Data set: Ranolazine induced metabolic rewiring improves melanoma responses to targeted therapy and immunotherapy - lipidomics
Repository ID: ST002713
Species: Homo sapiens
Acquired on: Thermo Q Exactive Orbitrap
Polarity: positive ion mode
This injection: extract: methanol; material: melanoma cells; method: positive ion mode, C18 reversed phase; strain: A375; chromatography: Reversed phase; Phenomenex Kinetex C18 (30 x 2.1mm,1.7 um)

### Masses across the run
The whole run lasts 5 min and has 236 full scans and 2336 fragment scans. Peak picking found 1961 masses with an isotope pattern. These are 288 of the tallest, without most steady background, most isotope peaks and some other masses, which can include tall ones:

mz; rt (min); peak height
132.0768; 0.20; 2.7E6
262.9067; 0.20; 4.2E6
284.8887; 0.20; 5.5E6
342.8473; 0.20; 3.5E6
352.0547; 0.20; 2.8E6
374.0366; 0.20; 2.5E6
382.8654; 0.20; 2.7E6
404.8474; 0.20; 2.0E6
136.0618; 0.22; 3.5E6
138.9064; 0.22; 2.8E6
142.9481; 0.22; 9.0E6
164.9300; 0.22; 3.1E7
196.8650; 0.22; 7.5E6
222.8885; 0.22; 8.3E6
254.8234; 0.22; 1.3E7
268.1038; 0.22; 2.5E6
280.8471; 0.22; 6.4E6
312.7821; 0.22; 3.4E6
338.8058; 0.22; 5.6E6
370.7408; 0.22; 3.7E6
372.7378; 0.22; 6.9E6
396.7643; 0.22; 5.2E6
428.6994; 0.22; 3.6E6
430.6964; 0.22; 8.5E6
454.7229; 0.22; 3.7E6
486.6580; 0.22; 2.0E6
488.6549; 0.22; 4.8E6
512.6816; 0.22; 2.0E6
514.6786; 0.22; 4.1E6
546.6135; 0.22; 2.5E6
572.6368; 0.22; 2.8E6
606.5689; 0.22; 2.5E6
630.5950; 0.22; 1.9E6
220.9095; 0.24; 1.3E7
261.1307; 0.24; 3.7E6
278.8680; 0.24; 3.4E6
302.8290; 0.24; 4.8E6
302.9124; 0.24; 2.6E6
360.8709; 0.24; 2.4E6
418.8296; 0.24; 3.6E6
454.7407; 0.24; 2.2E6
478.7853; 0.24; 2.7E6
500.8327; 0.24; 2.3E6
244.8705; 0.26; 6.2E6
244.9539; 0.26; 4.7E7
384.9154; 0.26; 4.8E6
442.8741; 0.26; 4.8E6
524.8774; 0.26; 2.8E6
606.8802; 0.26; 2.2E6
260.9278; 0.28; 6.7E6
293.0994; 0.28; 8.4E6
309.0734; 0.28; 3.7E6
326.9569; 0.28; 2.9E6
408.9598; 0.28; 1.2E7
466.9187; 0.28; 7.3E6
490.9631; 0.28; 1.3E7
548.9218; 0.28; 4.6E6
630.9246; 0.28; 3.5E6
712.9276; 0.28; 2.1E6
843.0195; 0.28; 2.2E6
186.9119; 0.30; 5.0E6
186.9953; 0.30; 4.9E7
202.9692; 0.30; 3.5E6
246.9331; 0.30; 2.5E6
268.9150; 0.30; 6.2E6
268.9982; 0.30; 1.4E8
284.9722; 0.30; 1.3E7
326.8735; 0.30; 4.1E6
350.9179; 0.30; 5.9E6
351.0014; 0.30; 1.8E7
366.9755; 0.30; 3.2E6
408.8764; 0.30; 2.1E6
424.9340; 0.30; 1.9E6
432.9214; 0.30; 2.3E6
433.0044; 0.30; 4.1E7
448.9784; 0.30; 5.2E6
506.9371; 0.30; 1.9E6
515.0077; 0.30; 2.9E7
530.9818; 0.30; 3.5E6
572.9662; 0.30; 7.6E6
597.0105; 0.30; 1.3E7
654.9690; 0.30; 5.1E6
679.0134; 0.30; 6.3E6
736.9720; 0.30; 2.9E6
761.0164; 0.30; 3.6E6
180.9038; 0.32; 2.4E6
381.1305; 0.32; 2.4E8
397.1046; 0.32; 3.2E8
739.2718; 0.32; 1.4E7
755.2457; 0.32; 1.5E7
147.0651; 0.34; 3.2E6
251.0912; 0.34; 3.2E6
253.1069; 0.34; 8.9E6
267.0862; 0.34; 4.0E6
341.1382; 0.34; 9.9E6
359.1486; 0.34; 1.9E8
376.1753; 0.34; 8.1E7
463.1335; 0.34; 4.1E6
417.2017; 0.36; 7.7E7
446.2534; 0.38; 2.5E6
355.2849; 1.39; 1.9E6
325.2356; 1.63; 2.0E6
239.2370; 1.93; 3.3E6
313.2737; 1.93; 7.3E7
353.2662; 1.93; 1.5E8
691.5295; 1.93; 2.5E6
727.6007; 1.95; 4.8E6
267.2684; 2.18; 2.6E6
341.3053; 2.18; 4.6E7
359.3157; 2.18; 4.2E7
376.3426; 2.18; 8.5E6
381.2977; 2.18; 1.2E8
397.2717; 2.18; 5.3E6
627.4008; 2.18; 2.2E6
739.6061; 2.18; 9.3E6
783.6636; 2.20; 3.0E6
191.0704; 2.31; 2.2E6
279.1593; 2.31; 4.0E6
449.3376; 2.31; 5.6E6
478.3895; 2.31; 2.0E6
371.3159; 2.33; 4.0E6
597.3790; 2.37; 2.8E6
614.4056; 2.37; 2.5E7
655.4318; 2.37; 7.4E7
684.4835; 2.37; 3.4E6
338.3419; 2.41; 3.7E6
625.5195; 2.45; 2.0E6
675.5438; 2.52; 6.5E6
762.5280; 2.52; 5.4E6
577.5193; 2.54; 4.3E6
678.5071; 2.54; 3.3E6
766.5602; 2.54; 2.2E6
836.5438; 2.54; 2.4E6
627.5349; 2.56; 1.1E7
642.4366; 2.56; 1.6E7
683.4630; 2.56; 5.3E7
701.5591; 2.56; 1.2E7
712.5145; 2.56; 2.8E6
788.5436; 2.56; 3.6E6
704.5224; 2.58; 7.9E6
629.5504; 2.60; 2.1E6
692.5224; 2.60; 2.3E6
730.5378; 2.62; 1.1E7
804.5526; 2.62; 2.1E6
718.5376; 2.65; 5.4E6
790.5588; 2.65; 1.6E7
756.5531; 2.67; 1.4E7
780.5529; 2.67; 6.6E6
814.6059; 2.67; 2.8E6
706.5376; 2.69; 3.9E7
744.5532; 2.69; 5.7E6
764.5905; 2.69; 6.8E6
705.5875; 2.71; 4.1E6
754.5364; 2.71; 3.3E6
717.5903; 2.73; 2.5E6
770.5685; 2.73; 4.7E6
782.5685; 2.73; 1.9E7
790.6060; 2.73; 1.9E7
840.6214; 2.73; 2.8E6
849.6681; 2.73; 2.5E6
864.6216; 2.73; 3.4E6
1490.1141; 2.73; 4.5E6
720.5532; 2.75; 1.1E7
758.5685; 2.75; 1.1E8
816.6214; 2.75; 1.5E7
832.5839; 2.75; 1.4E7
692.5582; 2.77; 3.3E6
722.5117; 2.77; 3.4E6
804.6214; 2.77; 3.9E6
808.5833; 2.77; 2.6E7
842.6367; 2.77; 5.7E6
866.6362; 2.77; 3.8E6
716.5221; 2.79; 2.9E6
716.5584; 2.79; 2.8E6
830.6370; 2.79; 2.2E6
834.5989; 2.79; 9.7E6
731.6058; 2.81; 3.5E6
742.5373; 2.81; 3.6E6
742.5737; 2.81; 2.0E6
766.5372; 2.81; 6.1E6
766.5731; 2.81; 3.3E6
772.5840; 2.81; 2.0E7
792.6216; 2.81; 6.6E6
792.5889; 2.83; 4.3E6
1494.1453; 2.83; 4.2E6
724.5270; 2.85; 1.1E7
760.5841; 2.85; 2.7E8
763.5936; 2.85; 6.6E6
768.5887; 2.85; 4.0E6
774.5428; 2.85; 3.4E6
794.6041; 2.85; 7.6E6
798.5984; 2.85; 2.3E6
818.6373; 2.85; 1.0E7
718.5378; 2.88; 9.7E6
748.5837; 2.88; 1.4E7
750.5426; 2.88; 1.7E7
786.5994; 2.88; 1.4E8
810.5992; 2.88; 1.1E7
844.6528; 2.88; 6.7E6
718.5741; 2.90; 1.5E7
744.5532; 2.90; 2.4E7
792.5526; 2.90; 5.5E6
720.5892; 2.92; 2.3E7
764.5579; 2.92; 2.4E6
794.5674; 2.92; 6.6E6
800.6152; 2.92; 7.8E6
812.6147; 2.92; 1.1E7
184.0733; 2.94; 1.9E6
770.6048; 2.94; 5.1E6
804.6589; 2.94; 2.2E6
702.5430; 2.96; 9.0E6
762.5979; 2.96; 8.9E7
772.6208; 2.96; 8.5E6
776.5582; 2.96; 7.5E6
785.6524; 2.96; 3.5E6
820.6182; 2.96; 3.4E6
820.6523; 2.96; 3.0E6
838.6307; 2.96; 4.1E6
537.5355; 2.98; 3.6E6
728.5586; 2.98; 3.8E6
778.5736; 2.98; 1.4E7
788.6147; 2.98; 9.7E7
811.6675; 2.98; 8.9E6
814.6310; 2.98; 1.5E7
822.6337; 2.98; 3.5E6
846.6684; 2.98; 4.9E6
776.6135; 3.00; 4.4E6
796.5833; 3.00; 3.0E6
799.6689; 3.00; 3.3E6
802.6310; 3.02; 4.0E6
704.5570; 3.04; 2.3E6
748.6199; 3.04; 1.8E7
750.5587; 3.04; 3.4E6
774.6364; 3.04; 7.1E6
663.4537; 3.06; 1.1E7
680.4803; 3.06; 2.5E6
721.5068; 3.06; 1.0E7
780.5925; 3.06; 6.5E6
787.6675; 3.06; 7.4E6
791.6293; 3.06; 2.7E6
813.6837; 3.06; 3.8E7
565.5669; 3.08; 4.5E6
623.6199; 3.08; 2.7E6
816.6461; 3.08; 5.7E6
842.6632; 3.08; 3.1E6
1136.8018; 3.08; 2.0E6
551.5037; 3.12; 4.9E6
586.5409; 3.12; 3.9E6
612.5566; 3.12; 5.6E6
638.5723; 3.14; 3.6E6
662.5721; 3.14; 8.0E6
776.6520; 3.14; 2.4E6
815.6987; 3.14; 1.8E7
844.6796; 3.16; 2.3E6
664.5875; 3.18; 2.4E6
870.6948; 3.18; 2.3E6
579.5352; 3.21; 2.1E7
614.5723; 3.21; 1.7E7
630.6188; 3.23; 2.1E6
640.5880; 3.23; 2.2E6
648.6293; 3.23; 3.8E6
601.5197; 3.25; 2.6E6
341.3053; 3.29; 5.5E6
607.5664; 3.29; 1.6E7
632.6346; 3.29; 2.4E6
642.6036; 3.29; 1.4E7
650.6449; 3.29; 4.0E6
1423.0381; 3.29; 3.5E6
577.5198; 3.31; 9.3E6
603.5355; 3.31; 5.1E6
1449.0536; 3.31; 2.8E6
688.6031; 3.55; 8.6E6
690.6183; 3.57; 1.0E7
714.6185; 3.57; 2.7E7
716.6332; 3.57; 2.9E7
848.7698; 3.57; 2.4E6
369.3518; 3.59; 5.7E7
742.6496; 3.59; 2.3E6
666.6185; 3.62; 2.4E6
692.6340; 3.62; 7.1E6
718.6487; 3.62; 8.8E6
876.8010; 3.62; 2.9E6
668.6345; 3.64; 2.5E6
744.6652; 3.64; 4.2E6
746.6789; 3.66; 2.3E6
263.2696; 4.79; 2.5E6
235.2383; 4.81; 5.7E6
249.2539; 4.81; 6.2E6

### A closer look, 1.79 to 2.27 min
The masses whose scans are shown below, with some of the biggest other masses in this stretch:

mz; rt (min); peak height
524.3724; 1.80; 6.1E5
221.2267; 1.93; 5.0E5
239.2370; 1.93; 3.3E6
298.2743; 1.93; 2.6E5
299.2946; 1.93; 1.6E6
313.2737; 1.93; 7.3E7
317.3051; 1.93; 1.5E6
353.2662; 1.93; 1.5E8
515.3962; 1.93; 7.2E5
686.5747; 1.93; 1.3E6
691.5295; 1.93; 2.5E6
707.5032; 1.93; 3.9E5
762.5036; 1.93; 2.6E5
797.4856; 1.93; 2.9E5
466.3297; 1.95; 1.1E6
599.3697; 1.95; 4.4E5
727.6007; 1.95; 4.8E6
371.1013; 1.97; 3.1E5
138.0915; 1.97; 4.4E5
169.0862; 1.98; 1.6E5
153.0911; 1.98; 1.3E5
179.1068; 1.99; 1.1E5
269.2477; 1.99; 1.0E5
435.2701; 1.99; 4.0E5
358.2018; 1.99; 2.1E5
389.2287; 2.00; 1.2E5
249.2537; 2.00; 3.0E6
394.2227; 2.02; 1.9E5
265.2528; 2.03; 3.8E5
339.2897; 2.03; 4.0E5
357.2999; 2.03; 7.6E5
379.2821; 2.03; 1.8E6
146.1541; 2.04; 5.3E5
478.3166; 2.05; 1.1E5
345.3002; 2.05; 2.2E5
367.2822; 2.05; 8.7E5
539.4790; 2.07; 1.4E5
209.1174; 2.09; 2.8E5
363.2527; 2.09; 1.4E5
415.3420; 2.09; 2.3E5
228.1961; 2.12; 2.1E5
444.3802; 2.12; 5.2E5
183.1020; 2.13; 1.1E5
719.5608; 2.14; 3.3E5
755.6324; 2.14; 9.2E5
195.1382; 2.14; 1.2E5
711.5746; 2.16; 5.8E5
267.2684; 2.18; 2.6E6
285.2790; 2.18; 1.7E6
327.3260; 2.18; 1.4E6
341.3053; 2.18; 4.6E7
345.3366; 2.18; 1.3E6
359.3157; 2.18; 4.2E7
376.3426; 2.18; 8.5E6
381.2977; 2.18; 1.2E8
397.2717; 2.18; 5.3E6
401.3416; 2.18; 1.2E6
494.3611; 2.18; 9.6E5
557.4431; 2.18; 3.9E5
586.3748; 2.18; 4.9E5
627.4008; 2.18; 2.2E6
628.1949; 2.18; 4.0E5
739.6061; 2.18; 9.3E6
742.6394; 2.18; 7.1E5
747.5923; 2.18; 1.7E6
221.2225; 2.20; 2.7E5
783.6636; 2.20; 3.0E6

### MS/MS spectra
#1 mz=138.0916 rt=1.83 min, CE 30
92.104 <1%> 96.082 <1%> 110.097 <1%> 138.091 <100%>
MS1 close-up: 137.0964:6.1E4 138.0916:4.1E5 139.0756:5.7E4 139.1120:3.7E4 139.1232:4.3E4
Ion formula C8H12NO+; adduct and structure open. A better scan would help confirm this.
Peaks:
  138.091 precursor
  110.097 C7H12N+ (loss of CO)
  96.082 C6H10N+ (loss of C2H2O)

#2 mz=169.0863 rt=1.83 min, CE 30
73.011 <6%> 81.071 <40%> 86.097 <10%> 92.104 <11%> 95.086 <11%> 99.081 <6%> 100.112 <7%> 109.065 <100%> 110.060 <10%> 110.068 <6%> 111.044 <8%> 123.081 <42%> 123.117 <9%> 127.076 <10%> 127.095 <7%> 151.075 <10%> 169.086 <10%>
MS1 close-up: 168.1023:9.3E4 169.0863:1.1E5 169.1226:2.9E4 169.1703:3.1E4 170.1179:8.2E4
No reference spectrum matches. Formula: undetermined. Mass differences fit CH2O2 to 123.081, C2H4O2 to 109.065, C2H2O3 to 95.086. Small ions: 110.060 C6H8NO+, 109.065 C7H9O+, 99.081 C6H11O+, 95.086 C7H11+, 81.071 C6H9+.

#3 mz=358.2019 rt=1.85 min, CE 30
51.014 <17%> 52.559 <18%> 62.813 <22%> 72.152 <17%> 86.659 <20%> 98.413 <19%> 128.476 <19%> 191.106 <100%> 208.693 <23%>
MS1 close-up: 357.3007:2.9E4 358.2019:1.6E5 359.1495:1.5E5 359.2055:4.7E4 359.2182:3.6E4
Ion formula probably C21H28NO4+. A better scan would help confirm this. Much of the strong signal is not assigned to this ion.

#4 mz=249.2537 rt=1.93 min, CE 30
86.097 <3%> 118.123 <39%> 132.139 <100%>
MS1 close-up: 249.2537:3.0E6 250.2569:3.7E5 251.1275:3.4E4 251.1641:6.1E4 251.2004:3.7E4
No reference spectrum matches. Formula: undetermined. Small ions: 132.139 C7H18NO+, 118.123 C6H16NO+.

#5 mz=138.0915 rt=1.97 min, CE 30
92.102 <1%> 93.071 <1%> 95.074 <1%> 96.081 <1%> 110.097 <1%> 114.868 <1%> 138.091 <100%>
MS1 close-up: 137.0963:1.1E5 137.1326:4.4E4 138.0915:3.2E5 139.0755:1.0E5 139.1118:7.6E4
Ion formula C8H12NO+; adduct and structure open.
Peaks:
  138.091 precursor
  110.097 C7H12N+ (loss of CO)
  96.081 C6H10N+ (loss of C2H2O)
  93.071 C7H9+ (loss of CH3NO)

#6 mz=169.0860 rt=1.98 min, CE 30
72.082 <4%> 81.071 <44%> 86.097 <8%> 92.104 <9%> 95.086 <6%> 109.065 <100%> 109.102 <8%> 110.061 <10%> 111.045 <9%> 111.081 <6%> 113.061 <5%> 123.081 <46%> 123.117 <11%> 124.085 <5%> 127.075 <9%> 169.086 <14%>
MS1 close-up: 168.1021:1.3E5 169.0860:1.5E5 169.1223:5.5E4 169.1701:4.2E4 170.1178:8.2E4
C9H13O3+; most likely C9H12O3 as [M+H]+. No structure assigned.
Peaks:
  169.086 precursor
  127.075 C7H11O2+ (loss of C2H2O)
  123.081 C8H11O+ (loss of CH2O2)
  113.061 C6H9O2+ (loss of C3H4O)
  111.081 C7H11O+ (loss of C2H2O2)
  111.045 C6H7O2+ (loss of C3H6O)
  109.065 C7H9O+ (loss of C2H4O2)
  95.086 C7H11+ (loss of C2H2O3)
  81.071 C6H9+ (loss of C3H4O3)
Chance of each structure for C9H12O3 [M+H]+:
  3-methyl-2-(3-oxobutyl)-2H-furan-5-one, CC(=O)CCC1OC(=O)C=C1C (40%)
  3,5-dimethyl-5-(2-oxopropyl)furan-2-one, CC(=O)CC1(C)C=C(C)C(=O)O1 (10%)
  CC(=O)CCC1=C(C)COC1=O (in silico) (5%)
  other (45%)

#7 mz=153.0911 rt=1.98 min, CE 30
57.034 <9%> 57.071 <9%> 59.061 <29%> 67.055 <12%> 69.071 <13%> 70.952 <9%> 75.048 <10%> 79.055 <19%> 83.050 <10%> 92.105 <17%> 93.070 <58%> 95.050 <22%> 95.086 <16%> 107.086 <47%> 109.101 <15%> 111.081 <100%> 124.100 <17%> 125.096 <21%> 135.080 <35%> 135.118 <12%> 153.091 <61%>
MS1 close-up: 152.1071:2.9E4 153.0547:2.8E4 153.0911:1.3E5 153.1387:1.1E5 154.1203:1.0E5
Ion formula C9H13O2+; adduct and structure open.
Peaks:
  153.091 precursor
  135.080 C9H11O+ (loss of H2O)
  125.096 C8H13O+ (loss of CO)
  111.081 C7H11O+ (loss of C2H2O)
  109.101 C8H13+ (loss of CO2)
  107.086 C8H11+ (loss of CH2O2)
  95.086 C7H11+ (loss of C2H2O2)
  95.050 C6H7O+ (loss of C3H6O)
  93.070 C7H9+ (loss of C2H4O2)
  83.050 C5H7O+ (loss of C4H6O)
  79.055 C6H7+ (loss of C3H6O2)
  69.071 C5H9+ (loss of C4H4O2)
  67.055 C5H7+ (loss of C4H6O2)
  57.071 C4H9+ (loss of C5H4O2)
  57.034 C3H5O+ (loss of C6H8O)

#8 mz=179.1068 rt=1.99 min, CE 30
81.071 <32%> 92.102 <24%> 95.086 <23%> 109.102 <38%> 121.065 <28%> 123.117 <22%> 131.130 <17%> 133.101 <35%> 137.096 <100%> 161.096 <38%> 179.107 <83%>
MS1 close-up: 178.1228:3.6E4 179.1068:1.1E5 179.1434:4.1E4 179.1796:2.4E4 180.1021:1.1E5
Ion formula C11H15O2+; adduct and structure open.
Peaks:
  179.107 precursor
  161.096 C11H13O+ (loss of H2O)
  137.096 C9H13O+ (loss of C2H2O)
  133.101 C10H13+ (loss of CH2O2)
  123.117 C9H15+ (loss of C2O2)
  121.065 C8H9O+ (loss of C3H6O)
  109.102 C8H13+ (loss of C3H2O2)
  95.086 C7H11+ (loss of C4H4O2)
  81.071 C6H9+ (loss of C5H6O2)

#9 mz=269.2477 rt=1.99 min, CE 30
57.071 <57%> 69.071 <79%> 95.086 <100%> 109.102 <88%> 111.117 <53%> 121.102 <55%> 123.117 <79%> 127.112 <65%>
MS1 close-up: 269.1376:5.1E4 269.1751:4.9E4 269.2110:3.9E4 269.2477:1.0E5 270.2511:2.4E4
Ion formula C17H33O2+; adduct and structure open.
Peaks:
  127.112 C8H15O+
  123.117 C9H15+
  121.102 C9H13+
  111.117 C8H15+
  109.102 C8H13+
  95.086 C7H11+
  69.071 C5H9+
  57.071 C4H9+

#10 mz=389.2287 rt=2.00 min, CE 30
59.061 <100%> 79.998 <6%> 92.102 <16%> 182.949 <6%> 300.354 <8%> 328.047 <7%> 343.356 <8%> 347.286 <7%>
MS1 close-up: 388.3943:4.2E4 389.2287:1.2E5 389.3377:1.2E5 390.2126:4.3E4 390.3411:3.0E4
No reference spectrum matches. Candidate ion formulas, none certain: C18H33N2O7+, score 0.32. Small ions: 59.061 C2H7N2+. The spectrum may be mixed.

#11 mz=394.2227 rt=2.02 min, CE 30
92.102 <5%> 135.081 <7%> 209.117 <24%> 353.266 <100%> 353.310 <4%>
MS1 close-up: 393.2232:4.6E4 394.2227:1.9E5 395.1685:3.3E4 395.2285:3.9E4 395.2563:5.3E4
Ion formula C21H32NO6+; adduct and structure open. A better scan would help confirm this. Much of the strong signal is not assigned to this ion.

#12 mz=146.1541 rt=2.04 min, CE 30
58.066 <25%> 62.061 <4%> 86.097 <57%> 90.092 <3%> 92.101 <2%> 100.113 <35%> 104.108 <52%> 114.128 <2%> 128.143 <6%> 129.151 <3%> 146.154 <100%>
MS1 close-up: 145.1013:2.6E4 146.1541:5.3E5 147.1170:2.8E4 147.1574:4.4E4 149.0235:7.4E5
C8H20NO+; most likely C8H19NO as [M+H]+. No structure assigned. Likely class: Organonitrogen compounds.
Peaks:
  146.154 precursor
  128.143 C8H18N+ (loss of H2O)
  104.108 C5H14NO+ (loss of C3H6)
  100.113 C6H14N+ (loss of C2H6O)
  90.092 C4H12NO+ (loss of C4H8)
  86.097 C5H12N+ (loss of C3H8O)
  62.061 C2H8NO+ (loss of C6H12)
  58.066 C3H8N+ (loss of C5H12O)
Chance of each structure for C8H19NO [M+H]+:
  N-ethyl-N-propylpropan-1-amine oxide, CCC[N+]([O-])(CC)CCC (31%)
  CCCC[N+](C)([O-])CCC (in silico) (6%)
  other (63%)

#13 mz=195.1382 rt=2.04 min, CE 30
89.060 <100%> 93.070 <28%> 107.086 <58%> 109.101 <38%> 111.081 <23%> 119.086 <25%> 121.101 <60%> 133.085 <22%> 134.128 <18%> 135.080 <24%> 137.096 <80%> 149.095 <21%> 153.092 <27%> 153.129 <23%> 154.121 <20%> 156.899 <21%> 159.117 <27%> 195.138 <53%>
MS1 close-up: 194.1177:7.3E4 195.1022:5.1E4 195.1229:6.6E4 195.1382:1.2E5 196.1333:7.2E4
C12H19O2+; most likely C12H18O2 as [M+H]+. No structure assigned.
Peaks:
  195.138 precursor
  159.117 C12H15+ (loss of 2 H2O)
  153.092 C9H13O2+ (loss of C3H6)
  137.096 C9H13O+ (loss of C3H6O)
  121.101 C9H13+ (loss of C3H6O2)
  119.086 C9H11+ (loss of C3H8O2)
  111.081 C7H11O+ (loss of C5H8O)
  109.101 C8H13+ (loss of C4H6O2)
  107.086 C8H11+ (loss of C4H8O2)
  93.070 C7H9+

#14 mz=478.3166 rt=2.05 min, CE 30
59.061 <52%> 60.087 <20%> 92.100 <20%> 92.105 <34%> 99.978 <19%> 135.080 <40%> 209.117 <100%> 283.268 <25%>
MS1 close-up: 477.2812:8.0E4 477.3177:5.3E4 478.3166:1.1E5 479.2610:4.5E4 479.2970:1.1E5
Ion formula C27H44NO6+; adduct and structure open. A better scan would help confirm this.

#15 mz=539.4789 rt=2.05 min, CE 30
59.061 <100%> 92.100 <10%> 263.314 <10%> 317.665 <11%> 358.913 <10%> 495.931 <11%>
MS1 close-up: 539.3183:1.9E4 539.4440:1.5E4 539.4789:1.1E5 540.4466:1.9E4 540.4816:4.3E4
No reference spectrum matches. Candidate ion formulas, none certain: C32H63N2O4+, score 0.30. Small ions: 59.061 C2H7N2+.

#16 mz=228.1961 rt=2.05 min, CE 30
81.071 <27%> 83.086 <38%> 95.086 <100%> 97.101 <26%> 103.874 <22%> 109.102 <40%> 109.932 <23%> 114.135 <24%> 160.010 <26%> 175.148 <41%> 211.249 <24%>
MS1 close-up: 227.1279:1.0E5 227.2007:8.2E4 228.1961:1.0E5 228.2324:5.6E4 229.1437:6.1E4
Ion formula C13H26NO2+; adduct and structure open.
Peaks:
  109.102 C8H13+
  97.101 C7H13+
  95.086 C7H11+
  83.086 C6H11+
  81.071 C6H9+

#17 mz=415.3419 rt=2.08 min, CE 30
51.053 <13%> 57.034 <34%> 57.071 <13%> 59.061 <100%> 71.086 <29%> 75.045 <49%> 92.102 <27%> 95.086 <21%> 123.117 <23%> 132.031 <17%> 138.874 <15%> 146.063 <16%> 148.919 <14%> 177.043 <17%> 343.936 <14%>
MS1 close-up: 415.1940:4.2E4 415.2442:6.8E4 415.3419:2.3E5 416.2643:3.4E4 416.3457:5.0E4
C24H47O5+; most likely C24H46O5 as [M+H]+. No structure assigned. Much of the strong signal is not assigned to this ion.

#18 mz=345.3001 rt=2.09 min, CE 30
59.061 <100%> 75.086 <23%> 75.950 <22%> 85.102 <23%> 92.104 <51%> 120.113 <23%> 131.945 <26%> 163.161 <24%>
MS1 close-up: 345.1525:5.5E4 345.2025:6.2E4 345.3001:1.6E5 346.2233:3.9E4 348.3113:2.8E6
Ion formula probably C20H41O4+. A better scan would help confirm this. Much of the strong signal is not assigned to this ion. The spectrum may be mixed.

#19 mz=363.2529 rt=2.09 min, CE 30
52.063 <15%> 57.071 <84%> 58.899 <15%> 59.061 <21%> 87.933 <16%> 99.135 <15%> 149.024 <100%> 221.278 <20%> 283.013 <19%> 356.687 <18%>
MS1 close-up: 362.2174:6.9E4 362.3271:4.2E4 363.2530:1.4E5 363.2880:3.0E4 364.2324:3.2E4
Ion formula C22H35O4+; adduct and structure open. Likely class: Benzene and substituted derivatives.
Peaks:
  149.024 C8H5O3+
  57.071 C4H9+
Chance of each structure for C22H34O4 [M+H]+:
  Diisoheptyl phthalate, CC(C)CCCCOC(=O)c1ccccc1C(=O)OCCCCC(C)C (27%)
  Diheptyl phthalate, CCCCCCCOC(=O)c1ccccc1C(=O)OCCCCCCC (14%)
  Butyl decyl phthalate, CCCCCCCCCCOC(=O)c1ccccc1C(=O)OCCCC (3%)
  other (56%)

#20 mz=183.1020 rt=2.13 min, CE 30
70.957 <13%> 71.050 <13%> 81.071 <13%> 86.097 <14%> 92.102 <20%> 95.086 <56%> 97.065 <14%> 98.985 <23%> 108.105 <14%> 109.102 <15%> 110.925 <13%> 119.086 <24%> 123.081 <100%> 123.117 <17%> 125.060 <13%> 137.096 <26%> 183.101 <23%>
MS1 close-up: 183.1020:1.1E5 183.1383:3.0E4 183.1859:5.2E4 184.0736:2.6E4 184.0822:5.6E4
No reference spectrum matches. Formula: undetermined. Mass differences fit C2H4O2 to 123.081. Small ions: 119.086 C9H11+, 109.102 C8H13+, 97.065 C6H9O+, 95.086 C7H11+, 81.071 C6H9+, 71.050 C4H7O+. The spectrum may be mixed.

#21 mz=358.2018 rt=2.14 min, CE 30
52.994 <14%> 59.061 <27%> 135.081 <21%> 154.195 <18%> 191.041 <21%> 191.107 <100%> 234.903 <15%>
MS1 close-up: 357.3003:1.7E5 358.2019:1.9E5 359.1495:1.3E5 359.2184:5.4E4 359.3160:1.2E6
Ion formula probably C21H28NO4+.

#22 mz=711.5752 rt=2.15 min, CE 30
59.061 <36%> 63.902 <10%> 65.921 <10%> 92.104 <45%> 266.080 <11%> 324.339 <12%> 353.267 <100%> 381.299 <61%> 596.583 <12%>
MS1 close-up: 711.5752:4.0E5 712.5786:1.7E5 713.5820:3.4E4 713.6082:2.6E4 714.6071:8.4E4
Ion formula probably C40H80NaO8+. Another ion of the same compound would help confirm this.
Peaks:
  381.299 C21H42NaO4+
  353.267 C19H38NaO4+

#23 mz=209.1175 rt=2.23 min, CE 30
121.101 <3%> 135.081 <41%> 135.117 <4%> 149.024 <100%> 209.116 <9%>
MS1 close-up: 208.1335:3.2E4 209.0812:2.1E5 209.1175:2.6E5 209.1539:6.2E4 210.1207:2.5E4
Ion formula C12H17O3+; adduct and structure open. Possibly formed in the source. Much of the strong signal is not assigned to this ion. The spectrum may be mixed.

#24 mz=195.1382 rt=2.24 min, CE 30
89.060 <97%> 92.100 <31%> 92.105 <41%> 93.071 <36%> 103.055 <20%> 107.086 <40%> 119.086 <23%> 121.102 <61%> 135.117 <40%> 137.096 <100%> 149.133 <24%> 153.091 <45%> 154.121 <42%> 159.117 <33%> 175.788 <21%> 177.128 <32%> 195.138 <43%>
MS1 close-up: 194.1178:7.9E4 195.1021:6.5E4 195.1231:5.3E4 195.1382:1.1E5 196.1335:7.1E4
C12H19O2+; most likely C12H18O2 as [M+H]+. No structure assigned. The spectrum may be mixed.
Peaks:
  195.138 precursor
  177.128 C12H17O+ (loss of H2O)
  153.091 C9H13O2+ (loss of C3H6)
  149.133 C11H17+ (loss of CH2O2)
  137.096 C9H13O+ (loss of C3H6O)
  135.117 C10H15+ (loss of C2H4O2)
  121.102 C9H13+ (loss of C3H6O2)
  119.086 C9H11+ (loss of C3H8O2)
  107.086 C8H11+ (loss of C4H8O2)
  103.055 C8H7+
  93.071 C7H9+
Chance of each structure for C12H18O2 [M+H]+:
  C=C(C)C1CC=C(C)C(OC(C)=O)C1 (22%)
  other (78%)

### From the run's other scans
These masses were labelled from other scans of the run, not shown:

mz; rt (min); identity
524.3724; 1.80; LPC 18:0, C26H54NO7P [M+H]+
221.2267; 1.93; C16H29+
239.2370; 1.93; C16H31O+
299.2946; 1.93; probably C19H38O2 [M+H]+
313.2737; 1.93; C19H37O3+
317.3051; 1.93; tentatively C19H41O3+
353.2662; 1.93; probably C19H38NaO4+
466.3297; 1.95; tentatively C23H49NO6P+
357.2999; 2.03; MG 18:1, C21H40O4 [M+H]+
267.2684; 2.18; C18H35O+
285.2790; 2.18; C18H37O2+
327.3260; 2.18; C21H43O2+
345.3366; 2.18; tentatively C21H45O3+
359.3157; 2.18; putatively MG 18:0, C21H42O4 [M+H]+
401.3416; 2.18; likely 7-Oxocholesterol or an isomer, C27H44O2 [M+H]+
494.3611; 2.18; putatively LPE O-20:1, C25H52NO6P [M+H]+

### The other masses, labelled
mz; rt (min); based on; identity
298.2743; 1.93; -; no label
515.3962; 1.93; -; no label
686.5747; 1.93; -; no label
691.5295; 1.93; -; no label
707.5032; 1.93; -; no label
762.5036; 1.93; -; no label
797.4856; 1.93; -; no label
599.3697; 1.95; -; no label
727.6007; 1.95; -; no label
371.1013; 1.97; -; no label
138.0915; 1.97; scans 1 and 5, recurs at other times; probably C8H12NO+ (perhaps background, or a peak's tail)
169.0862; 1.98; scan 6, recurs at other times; probably C9H12O3 [M+H]+ (perhaps background, or a peak's tail)
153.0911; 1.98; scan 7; C9H13O2+
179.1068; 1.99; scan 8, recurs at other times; C11H15O2+ (perhaps background, or a peak's tail)
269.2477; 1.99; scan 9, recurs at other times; C17H33O2+ (perhaps background, or a peak's tail)
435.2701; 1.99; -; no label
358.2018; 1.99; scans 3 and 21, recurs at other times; tentatively C21H28NO4+ (the spectrum may be mixed) (perhaps background, or a peak's tail)
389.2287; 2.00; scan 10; no label
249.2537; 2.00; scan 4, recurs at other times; no label (perhaps background, or a peak's tail)
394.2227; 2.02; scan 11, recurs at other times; probably C21H32NO6+ (the spectrum may be mixed) (perhaps background, or a peak's tail)
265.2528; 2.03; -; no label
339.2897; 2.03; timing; probably [M+H-H2O]+ of the molecule that gives 357.2999 (MG 18:1)
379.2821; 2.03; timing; probably [M+Na]+ of the molecule that gives 357.2999 (MG 18:1)
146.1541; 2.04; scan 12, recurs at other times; probably C8H19NO [M+H]+ (perhaps background, or a peak's tail)
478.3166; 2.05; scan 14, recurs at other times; probably C27H44NO6+ (perhaps background, or a peak's tail)
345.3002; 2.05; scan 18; tentatively C20H41O4+ (the spectrum may be mixed)
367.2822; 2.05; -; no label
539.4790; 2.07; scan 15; no label
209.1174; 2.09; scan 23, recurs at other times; probably C12H17O3+ (the spectrum may be mixed) (perhaps background, or a peak's tail)
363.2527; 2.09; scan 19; C22H35O4+
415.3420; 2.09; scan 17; probably C24H46O5 [M+H]+ (the spectrum may be mixed)
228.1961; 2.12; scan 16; C13H26NO2+
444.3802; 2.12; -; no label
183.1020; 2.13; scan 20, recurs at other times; no label (perhaps background, or a peak's tail)
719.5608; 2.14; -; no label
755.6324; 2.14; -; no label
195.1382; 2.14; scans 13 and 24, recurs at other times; probably C12H18O2 [M+H]+ (perhaps background, or a peak's tail)
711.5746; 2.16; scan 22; tentatively C40H80NaO8+
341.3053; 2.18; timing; probably [M+H-H2O]+ of the molecule that gives 359.3157 (putatively MG 18:0)
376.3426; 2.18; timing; probably [M+NH4]+ of the molecule that gives 359.3157 (putatively MG 18:0)
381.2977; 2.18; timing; probably [M+Na]+ of the molecule that gives 359.3157 (putatively MG 18:0)
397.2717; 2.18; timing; probably [M+K]+ of the molecule that gives 359.3157 (putatively MG 18:0)
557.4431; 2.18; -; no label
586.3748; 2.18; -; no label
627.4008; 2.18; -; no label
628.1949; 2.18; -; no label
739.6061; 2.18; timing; probably [2M+Na]+ of the molecule that gives 359.3157 (putatively MG 18:0)
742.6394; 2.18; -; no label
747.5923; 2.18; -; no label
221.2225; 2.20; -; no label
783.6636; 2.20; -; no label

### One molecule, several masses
- At 2.03 min, 3 masses probably come from one molecule, MG 18:1 (C21H40O4): 357.2999 [M+H]+, 379.2821 [M+Na]+ and 339.2897 [M+H-H2O]+.
- At 2.18 min, 6 masses probably come from one molecule, putatively MG 18:0 (C21H42O4): 359.3157 [M+H]+, 381.2977 [M+Na]+, 376.3426 [M+NH4]+, 397.2717 [M+K]+, 341.3053 [M+H-H2O]+ and 739.6061 [2M+Na]+.